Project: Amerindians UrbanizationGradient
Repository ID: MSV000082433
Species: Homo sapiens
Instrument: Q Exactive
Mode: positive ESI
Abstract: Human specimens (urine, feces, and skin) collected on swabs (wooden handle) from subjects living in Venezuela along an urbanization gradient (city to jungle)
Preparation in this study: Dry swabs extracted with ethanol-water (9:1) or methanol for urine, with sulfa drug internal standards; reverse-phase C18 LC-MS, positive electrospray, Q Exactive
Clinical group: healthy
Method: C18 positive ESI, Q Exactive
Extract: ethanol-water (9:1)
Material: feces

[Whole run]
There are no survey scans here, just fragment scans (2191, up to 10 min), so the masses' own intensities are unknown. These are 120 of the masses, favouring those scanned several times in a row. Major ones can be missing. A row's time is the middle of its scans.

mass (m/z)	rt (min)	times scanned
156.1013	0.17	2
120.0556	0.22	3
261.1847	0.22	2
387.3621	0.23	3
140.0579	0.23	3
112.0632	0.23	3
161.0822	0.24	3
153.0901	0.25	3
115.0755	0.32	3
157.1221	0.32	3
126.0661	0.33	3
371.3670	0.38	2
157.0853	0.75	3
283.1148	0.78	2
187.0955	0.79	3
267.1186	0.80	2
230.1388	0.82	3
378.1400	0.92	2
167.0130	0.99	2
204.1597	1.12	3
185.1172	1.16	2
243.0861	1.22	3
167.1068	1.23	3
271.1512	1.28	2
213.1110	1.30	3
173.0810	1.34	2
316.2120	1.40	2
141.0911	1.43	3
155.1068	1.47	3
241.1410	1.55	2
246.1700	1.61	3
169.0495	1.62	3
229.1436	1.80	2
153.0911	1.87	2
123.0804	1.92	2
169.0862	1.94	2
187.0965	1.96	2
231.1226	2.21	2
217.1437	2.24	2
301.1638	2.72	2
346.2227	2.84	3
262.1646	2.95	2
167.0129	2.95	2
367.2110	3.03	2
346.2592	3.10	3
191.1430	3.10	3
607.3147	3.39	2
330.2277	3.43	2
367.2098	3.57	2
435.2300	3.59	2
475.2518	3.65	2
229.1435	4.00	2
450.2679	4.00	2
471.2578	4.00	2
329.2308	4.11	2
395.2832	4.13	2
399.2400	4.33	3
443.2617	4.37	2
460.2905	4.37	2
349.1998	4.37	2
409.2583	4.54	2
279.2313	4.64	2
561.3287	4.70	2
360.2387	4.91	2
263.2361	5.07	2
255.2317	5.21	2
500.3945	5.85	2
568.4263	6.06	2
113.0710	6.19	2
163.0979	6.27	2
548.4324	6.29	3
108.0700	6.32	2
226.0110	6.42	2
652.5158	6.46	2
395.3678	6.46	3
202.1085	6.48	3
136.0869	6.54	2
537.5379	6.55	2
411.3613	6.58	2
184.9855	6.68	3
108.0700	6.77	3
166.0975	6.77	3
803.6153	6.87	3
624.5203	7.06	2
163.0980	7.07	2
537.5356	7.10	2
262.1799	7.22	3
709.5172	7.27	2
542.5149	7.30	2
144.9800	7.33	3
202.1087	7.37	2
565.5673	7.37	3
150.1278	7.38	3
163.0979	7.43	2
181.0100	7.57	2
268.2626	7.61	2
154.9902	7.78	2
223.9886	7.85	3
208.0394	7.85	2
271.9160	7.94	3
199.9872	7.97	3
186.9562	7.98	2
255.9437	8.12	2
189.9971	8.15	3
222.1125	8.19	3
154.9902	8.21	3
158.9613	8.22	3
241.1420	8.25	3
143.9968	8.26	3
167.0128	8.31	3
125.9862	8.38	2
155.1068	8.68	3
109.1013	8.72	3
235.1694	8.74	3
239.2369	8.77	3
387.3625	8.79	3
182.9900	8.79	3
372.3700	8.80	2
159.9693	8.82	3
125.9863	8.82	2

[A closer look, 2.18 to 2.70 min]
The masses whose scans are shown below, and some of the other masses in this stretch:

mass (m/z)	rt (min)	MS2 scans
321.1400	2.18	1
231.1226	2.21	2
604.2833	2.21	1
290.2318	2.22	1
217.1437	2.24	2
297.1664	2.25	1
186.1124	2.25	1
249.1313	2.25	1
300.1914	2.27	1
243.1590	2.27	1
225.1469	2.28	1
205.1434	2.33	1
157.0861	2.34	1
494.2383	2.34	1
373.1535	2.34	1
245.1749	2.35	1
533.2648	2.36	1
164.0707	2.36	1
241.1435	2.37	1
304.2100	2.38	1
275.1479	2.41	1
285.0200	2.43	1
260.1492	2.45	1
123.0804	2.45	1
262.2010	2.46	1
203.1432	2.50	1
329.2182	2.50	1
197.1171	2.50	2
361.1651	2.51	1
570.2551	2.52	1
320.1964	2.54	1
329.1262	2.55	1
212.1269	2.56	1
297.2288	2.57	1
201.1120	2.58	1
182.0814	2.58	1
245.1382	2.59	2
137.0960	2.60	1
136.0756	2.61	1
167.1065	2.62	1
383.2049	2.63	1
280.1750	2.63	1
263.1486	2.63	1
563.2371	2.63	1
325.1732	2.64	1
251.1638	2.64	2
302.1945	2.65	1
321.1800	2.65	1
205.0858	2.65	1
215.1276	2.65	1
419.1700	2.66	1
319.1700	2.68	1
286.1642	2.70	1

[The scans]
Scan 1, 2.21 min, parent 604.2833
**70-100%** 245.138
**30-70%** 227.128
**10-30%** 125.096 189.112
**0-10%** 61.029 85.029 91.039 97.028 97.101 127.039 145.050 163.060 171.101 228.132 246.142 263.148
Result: Likely formula C24H42O16 ([M+NH4]+, ion C24H46NO16+).
Peak assignments: 245.138: C12H21O5+; 227.128: C12H19O4+; 189.112: C9H17O4+; 171.101: C9H15O3+; 163.060: C6H11O5+; 145.050: C6H9O4+; 97.101: C7H13+; 91.039: C3H7O3+; 85.029: C4H5O2+

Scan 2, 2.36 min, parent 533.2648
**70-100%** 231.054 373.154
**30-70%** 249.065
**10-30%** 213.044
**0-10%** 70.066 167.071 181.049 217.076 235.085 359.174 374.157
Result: Candidate ion formulas, none certain: C31H37N2O6+, score 0.13.

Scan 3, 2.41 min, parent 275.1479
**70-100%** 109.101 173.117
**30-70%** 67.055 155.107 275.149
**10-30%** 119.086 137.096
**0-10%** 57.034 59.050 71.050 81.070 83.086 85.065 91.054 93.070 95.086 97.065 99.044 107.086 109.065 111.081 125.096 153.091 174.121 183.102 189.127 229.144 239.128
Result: Ion formula probably C13H23O6+.
Peak assignments: 275.149: C13H23O6+ precursor; 173.117: C9H17O3+; 155.107: C9H15O2+; 153.091: C9H13O2+; 137.096: C9H13O+; 119.086: C9H11+; 111.081: C7H11O+; 109.101: C8H13+; 107.086: C8H11+; 99.044: C5H7O2+; 97.065: C6H9O+; 95.086: C7H11+; 93.070: C7H9+; 83.086: C6H11+; 81.070: C6H9+; 71.050: C4H7O+; 67.055: C5H7+; 57.034: C3H5O+

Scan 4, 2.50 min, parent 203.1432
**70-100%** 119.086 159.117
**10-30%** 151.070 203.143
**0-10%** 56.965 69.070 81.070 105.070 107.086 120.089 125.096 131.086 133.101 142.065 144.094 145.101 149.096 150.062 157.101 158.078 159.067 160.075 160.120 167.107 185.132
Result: Ion formula C14H19O+; adduct and structure open.
Peak assignments: 203.143: C14H19O+ precursor; 159.117: C12H15+ (loss of C2H4O); 149.096: C10H13O+ (loss of C4H6); 119.086: C9H11+ (loss of C5H8O); 107.086: C8H11+ (loss of C6H8O)

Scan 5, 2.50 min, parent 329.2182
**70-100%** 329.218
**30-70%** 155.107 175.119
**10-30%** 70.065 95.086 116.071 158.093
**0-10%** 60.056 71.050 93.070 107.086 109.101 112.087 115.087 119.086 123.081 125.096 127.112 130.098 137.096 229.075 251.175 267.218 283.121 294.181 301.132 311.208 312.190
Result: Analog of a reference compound (CCCC=CC(=O)NC(CCCNC(=N)N)C(=O)O); mass difference +58.0419, +C3H6O. Ion C15H29N4O4+, neutral C15H28N4O4. The formula is firmer than the structure.
Peak assignments: 329.218: C15H29N4O4+ precursor; 312.190: C15H26N3O4+ (loss of NH3); 311.208: C15H27N4O3+ (loss of H2O); 251.175: C14H23N2O2+ (loss of CH6N2O2); 175.119: C6H15N4O2+; 158.093: C6H12N3O2+; 155.107: C9H15O2+; 137.096: C9H13O+; 130.098: C5H12N3O+; 127.112: C8H15O+; 116.071: C5H10NO2+; 115.087: C5H11N2O+; 112.087: C5H10N3+; 70.065: C4H8N+

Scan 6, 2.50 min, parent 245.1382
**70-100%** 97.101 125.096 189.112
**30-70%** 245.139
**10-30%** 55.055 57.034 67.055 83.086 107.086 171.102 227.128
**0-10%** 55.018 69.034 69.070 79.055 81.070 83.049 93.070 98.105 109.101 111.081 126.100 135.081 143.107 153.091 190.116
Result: Ion formula C12H21O5+; adduct and structure open.
Peak assignments: 245.139: C12H21O5+ precursor; 227.128: C12H19O4+ (loss of H2O); 189.112: C9H17O4+ (loss of C3H4O); 171.102: C9H15O3+ (loss of C3H6O2); 153.091: C9H13O2+ (loss of C3H8O3); 143.107: C8H15O2+; 135.081: C9H11O+; 109.101: C8H13+; 107.086: C8H11+; 97.101: C7H13+; 93.070: C7H9+; 83.086: C6H11+; 81.070: C6H9+; 79.055: C6H7+; 69.070: C5H9+; 69.034: C4H5O+; 67.055: C5H7+; 57.034: C3H5O+; 55.055: C4H7+

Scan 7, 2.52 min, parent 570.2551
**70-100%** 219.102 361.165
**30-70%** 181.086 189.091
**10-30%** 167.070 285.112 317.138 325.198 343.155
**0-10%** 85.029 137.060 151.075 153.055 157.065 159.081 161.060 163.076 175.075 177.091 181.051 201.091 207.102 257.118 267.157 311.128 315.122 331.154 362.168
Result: Likely formula C27H36O12 ([M+NH4]+, ion C27H40NO12+).
Peak assignments: 361.165: C20H25O6+; 343.155: C20H23O5+; 331.154: C19H23O5+; 317.138: C18H21O5+; 315.122: C18H19O5+; 311.128: C19H19O4+; 285.112: C17H17O4+; 257.118: C16H17O3+; 219.102: C13H15O3+; 207.102: C12H15O3+; 201.091: C13H13O2+; 189.091: C12H13O2+; 181.086: C10H13O3+; 181.051: C9H9O4+; 177.091: C11H13O2+; 175.075: C11H11O2+; 167.070: C9H11O3+; 163.076: C10H11O2+; 161.060: C10H9O2+; 159.081: C11H11O+; 157.065: C11H9O+; 153.055: C8H9O3+; 151.075: C9H11O2+; 137.060: C8H9O2+; 85.029: C4H5O2+

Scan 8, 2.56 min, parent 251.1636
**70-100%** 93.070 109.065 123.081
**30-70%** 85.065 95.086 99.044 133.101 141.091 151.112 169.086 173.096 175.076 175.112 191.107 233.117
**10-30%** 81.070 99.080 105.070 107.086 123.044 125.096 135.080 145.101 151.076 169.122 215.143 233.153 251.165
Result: Ion formula C15H23O3+; adduct and structure open.
Peak assignments: 251.165: C15H23O3+ precursor; 233.153: C15H21O2+ (loss of H2O); 215.143: C15H19O+ (loss of 2 H2O); 191.107: C12H15O2+ (loss of C3H8O); 175.112: C12H15O+ (loss of C3H8O2); 173.096: C12H13O+; 169.122: C10H17O2+ (loss of C5H6O); 169.086: C9H13O3+ (loss of C6H10); 151.112: C10H15O+; 151.076: C9H11O2+; 145.101: C11H13+; 141.091: C8H13O2+; 135.080: C9H11O+; 123.044: C7H7O2+; 109.065: C7H9O+; 107.086: C8H11+; 105.070: C8H9+; 99.080: C6H11O+; 99.044: C5H7O2+; 95.086: C7H11+; 93.070: C7H9+; 85.065: C5H9O+; 81.070: C6H9+

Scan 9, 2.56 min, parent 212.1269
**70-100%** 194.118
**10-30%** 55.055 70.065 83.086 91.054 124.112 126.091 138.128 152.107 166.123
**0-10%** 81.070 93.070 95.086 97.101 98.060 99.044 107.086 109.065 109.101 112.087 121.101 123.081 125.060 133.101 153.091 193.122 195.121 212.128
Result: Likely formula C11H17NO3 ([M+H]+, ion C11H18NO3+).
Peak assignments: 212.128: C11H18NO3+ precursor; 194.118: C11H16NO2+ (loss of H2O); 166.123: C10H16NO+ (loss of CH2O2); 153.091: C9H13O2+ (loss of C2H5NO); 152.107: C9H14NO+ (loss of C2H4O2); 138.128: C9H16N+ (loss of C2H2O3); 126.091: C7H12NO+ (loss of C4H6O2); 125.060: C7H9O2+ (loss of C4H9NO); 124.112: C8H14N+ (loss of C3H4O3); 109.101: C8H13+; 109.065: C7H9O+; 107.086: C8H11+; 99.044: C5H7O2+; 98.060: C5H8NO+; 97.101: C7H13+; 95.086: C7H11+; 93.070: C7H9+; 91.054: C7H7+; 83.086: C6H11+; 81.070: C6H9+; 70.065: C4H8N+; 55.055: C4H7+

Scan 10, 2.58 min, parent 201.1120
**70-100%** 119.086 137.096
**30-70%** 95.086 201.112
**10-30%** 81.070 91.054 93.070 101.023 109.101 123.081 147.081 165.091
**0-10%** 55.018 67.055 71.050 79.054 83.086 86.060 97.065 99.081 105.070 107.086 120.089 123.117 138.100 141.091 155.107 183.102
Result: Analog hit: Azelaic acid | O=C(O)CCCCCCCC(=O)O | [M+H]+ | delta +12.0000 | +C. So [M+H]+ of C10H16O4. The link is tentative.
Peak assignments: 201.112: C10H17O4+ precursor; 183.102: C10H15O3+ (loss of H2O); 165.091: C10H13O2+ (loss of 2 H2O); 155.107: C9H15O2+ (loss of CH2O2); 147.081: C10H11O+ (loss of 3 H2O); 137.096: C9H13O+ (loss of CH2O2 + H2O); 119.086: C9H11+; 109.101: C8H13+ (loss of C2H4O4); 107.086: C8H11+ (loss of C2H6O4); 105.070: C8H9+; 97.065: C6H9O+; 95.086: C7H11+; 93.070: C7H9+; 91.054: C7H7+; 83.086: C6H11+; 81.070: C6H9+; 79.054: C6H7+; 71.050: C4H7O+; 67.055: C5H7+; 55.018: C3H3O+

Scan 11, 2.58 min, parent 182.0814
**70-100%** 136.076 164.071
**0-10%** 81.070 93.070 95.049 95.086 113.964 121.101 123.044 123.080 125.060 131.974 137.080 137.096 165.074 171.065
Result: Ion formula C9H12NO3+; adduct and structure open.
Peak assignments: 164.071: C9H10NO2+ (loss of H2O); 136.076: C8H10NO+ (loss of CH2O2)

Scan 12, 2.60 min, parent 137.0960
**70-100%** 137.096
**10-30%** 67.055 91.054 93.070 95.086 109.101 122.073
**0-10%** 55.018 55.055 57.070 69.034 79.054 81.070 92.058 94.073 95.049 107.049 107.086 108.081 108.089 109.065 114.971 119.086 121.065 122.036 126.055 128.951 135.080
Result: Ion formula C9H13O+; adduct and structure open.
Peak assignments: 137.096: C9H13O+ precursor; 122.073: C8H10O+•; 121.065: C8H9O+ (loss of CH4); 119.086: C9H11+ (loss of H2O); 109.101: C8H13+ (loss of CO); 109.065: C7H9O+ (loss of C2H4); 107.086: C8H11+ (loss of CH2O); 107.049: C7H7O+ (loss of C2H6); 95.086: C7H11+ (loss of C2H2O); 95.049: C6H7O+ (loss of C3H6); 93.070: C7H9+ (loss of C2H4O); 91.054: C7H7+ (loss of C2H6O); 81.070: C6H9+ (loss of C3H4O); 79.054: C6H7+ (loss of C3H6O); 69.034: C4H5O+ (loss of C5H8); 67.055: C5H7+ (loss of C4H6O); 57.070: C4H9+ (loss of C5H4O); 55.055: C4H7+ (loss of C5H6O); 55.018: C3H3O+ (loss of C6H10)

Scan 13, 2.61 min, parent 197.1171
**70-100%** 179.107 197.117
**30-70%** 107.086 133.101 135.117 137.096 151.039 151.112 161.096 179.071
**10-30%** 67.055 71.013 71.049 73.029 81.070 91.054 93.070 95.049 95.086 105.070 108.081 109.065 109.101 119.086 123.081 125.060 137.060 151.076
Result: Ion formula C11H17O3+; adduct and structure open.
Peak assignments: 197.117: C11H17O3+ precursor; 179.107: C11H15O2+ (loss of H2O); 161.096: C11H13O+ (loss of 2 H2O); 151.112: C10H15O+ (loss of CH2O2); 151.076: C9H11O2+ (loss of C2H6O); 137.096: C9H13O+ (loss of C2H4O2); 137.060: C8H9O2+ (loss of C3H8O); 135.117: C10H15+ (loss of CH2O3); 125.060: C7H9O2+ (loss of C4H8O); 119.086: C9H11+ (loss of C2H6O3); 109.101: C8H13+ (loss of C3H4O3); 109.065: C7H9O+ (loss of C4H8O2); 107.086: C8H11+ (loss of C3H6O3); 105.070: C8H9+ (loss of C3H8O3); 95.086: C7H11+; 95.049: C6H7O+; 93.070: C7H9+; 91.054: C7H7+; 81.070: C6H9+; 73.029: C3H5O2+; 71.049: C4H7O+; 71.013: C3H3O2+; 67.055: C5H7+

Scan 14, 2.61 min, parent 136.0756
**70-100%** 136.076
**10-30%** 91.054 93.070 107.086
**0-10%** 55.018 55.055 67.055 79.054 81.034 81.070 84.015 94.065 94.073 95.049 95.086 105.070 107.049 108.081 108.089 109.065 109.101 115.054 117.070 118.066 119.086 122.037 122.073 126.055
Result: Ion formula C8H10NO+; adduct and structure open.
Peak assignments: 136.076: C8H10NO+ precursor; 118.066: C8H8N+ (loss of H2O); 109.065: C7H9O+ (loss of HCN); 108.081: C7H10N+ (loss of CO); 107.049: C7H7O+ (loss of CH3N); 95.049: C6H7O+ (loss of C2H3N); 94.065: C6H8N+ (loss of C2H2O); 93.070: C7H9+ (loss of HNCO); 91.054: C7H7+ (loss of CH3NO); 81.070: C6H9+ (loss of C2HNO); 81.034: C5H5O+ (loss of C3H5N); 79.054: C6H7+ (loss of C2H3NO); 67.055: C5H7+ (loss of C3H3NO); 55.055: C4H7+ (loss of C4H3NO); 55.018: C3H3O+ (loss of C5H7N)

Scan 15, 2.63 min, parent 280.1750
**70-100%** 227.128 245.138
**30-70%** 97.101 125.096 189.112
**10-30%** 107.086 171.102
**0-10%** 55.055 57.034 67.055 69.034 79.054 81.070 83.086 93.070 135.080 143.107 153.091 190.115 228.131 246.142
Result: Likely formula C12H22O6 ([M+NH4]+, ion C12H26NO6+).
Peak assignments: 245.138: C12H21O5+ (loss of H2O + NH3); 227.128: C12H19O4+ (loss of 2 H2O + NH3); 189.112: C9H17O4+ (loss of C3H9NO2); 171.102: C9H15O3+; 153.091: C9H13O2+; 135.080: C9H11O+; 107.086: C8H11+; 97.101: C7H13+; 83.086: C6H11+; 67.055: C5H7+; 55.055: C4H7+

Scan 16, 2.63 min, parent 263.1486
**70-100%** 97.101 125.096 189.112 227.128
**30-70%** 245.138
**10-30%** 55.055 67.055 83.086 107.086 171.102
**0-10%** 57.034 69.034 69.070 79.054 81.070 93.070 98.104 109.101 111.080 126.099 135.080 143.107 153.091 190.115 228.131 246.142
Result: Comes out with scan 15, and the two masses fit one molecule, C12H22O6, as [M+NH4]+ there and [M+H]+ here. Tentative: MG 9:1;O2 (C12H22O6, [M+H]+). Only the carbons, unsaturation and extra oxygens of the chain are known. Class: monoacylglycerol.
Peak assignments: 245.138: C12H21O5+ (loss of H2O); 227.128: C12H19O4+ (loss of 2 H2O); 189.112: C9H17O4+ (loss of C3H6O2); 171.102: C9H15O3+ (loss of C3H8O3); 153.091: C9H13O2+; 143.107: C8H15O2+; 135.080: C9H11O+; 111.080: C7H11O+; 109.101: C8H13+; 107.086: C8H11+; 97.101: C7H13+; 93.070: C7H9+; 83.086: C6H11+; 81.070: C6H9+; 79.054: C6H7+; 69.070: C5H9+; 69.034: C4H5O+; 67.055: C5H7+; 57.034: C3H5O+; 55.055: C4H7+

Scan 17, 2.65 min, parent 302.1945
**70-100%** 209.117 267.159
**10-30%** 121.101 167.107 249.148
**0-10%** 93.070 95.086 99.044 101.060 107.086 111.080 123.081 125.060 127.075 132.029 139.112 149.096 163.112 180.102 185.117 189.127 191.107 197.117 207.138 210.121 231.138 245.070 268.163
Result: Likely formula C15H24O5 ([M+NH4]+, ion C15H28NO5+).
Peak assignments: 267.159: C15H23O4+ (loss of H2O + NH3); 249.148: C15H21O3+ (loss of 2 H2O + NH3); 231.138: C15H19O2+; 209.117: C12H17O3+; 207.138: C13H19O2+; 191.107: C12H15O2+; 189.127: C13H17O+; 185.117: C10H17O3+; 167.107: C10H15O2+; 163.112: C11H15O+; 149.096: C10H13O+; 139.112: C9H15O+; 127.075: C7H11O2+; 125.060: C7H9O2+; 107.086: C8H11+; 101.060: C5H9O2+; 99.044: C5H7O2+; 95.086: C7H11+; 93.070: C7H9+

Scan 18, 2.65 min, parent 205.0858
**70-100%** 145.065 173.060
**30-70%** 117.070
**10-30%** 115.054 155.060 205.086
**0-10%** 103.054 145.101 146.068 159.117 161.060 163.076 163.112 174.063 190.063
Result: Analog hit: Sinapyl alcohol | COc1cc(C=CCO)cc(OC)c1O | [M+H-H2O]+ | delta +12.0000 | +C. Ion formula C12H13O3+. The formula is firmer than the structure.
Peak assignments: 205.086: C12H13O3+ precursor; 173.060: C11H9O2+ (loss of CH4O); 161.060: C10H9O2+ (loss of C2H4O); 145.065: C10H9O+ (loss of C2H4O2); 117.070: C9H9+ (loss of C3H4O3); 115.054: C9H7+ (loss of C3H6O3); 103.054: C8H7+

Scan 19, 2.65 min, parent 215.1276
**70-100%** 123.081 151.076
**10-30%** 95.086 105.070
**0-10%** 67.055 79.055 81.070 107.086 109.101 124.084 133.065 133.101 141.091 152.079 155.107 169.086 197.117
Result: Ion formula C11H19O4+; adduct and structure open. Class: Fatty Acyls.
Peak assignments: 197.117: C11H17O3+ (loss of H2O); 151.076: C9H11O2+; 133.065: C9H9O+; 105.070: C8H9+; 95.086: C7H11+; 81.070: C6H9+; 79.055: C6H7+

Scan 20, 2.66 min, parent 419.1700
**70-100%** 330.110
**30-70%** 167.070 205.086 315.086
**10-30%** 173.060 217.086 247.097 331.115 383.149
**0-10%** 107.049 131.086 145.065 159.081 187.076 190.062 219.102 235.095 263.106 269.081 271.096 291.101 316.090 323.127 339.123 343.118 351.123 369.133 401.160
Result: Tentative: syringaresinol (C22H26O8, [M+H]+), O1CC2C(c3cc(OC)c(O)c(OC)c3)OCC2C1c1cc(OC)c(O)c(OC)c1, or a close isomer. Class: Lignans, neolignans and related compounds / Furanoid lignans.
Peak assignments: 351.123: C21H19O5+; 343.118: C19H19O6+ (loss of C3H8O2); 339.123: C20H19O5+; 330.110: C18H18O6+•; 315.086: C17H15O6+; 291.101: C19H15O3+; 247.097: C14H15O4+; 219.102: C13H15O3+; 217.086: C13H13O3+; 205.086: C12H13O3+; 187.076: C12H11O2+; 173.060: C11H9O2+; 167.070: C9H11O3+; 145.065: C10H9O+; 107.049: C7H7O+

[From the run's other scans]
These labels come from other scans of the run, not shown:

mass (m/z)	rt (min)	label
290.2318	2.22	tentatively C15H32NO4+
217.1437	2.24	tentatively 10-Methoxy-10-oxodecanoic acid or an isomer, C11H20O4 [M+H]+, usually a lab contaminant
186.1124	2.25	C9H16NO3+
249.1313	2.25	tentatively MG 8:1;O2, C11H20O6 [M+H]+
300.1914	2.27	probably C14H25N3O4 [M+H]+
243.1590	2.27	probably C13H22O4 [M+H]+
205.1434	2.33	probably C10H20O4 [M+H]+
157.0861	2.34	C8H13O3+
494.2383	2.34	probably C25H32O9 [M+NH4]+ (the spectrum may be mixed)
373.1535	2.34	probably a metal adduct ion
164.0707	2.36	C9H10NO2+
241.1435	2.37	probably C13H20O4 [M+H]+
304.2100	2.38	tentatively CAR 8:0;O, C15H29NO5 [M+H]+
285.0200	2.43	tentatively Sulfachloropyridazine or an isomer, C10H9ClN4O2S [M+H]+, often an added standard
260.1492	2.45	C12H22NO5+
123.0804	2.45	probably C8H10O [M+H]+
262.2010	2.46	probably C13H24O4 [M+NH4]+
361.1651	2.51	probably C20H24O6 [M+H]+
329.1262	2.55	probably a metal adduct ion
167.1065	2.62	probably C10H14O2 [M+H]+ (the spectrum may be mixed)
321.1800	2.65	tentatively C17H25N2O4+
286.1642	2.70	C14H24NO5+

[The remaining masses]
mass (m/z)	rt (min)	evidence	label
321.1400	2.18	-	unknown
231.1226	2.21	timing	probably [M+H-H2O]+ of the molecule that gives 249.1313 (tentatively MG 8:1;O2)
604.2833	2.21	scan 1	probably C24H42O16 [M+NH4]+
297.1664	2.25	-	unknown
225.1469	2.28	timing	probably [M+H-H2O]+ of the molecule that gives 243.1590 (C13H22O4)
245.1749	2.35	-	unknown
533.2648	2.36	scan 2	unknown
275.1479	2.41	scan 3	tentatively C13H23O6+
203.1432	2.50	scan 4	C14H19O+
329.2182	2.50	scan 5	C15H29N4O4+
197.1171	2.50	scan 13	C11H17O3+
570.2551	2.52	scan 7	probably C27H36O12 [M+NH4]+
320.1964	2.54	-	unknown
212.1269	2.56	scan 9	probably C11H17NO3 [M+H]+
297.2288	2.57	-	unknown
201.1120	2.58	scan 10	probably C10H16O4 [M+H]+
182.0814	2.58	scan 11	C9H12NO3+
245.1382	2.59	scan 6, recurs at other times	C12H21O5+ (perhaps background, or a peak's tail)
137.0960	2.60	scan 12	C9H13O+
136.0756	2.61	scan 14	C8H10NO+
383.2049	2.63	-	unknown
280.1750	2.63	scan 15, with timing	probably [M+NH4]+ of the molecule that gives 263.1486 (tentatively MG 9:1;O2 or an isomer)
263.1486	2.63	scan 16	tentatively MG 9:1;O2 or an isomer, C12H22O6 [M+H]+
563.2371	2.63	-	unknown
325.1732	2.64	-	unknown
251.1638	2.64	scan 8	C15H23O3+
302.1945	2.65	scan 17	probably C15H24O5 [M+NH4]+
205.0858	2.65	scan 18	C12H13O3+
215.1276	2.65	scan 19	C11H19O4+
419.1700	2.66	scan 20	tentatively syringaresinol or an isomer, C22H26O8 [M+H]+
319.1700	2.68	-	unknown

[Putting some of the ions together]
- At 2.25 min, 2 masses probably come from one molecule, tentatively MG 8:1;O2 (C11H20O6): 249.1313 [M+H]+ and 231.1226 [M+H-H2O]+.
- At 2.27 min, 2 masses probably come from one molecule, C13H22O4: 243.1590 [M+H]+ and 225.1469 [M+H-H2O]+.
- At 2.63 min, 2 masses probably come from one molecule, tentatively MG 9:1;O2 or an isomer (C12H22O6): 263.1486 [M+H]+ and 280.1750 [M+NH4]+.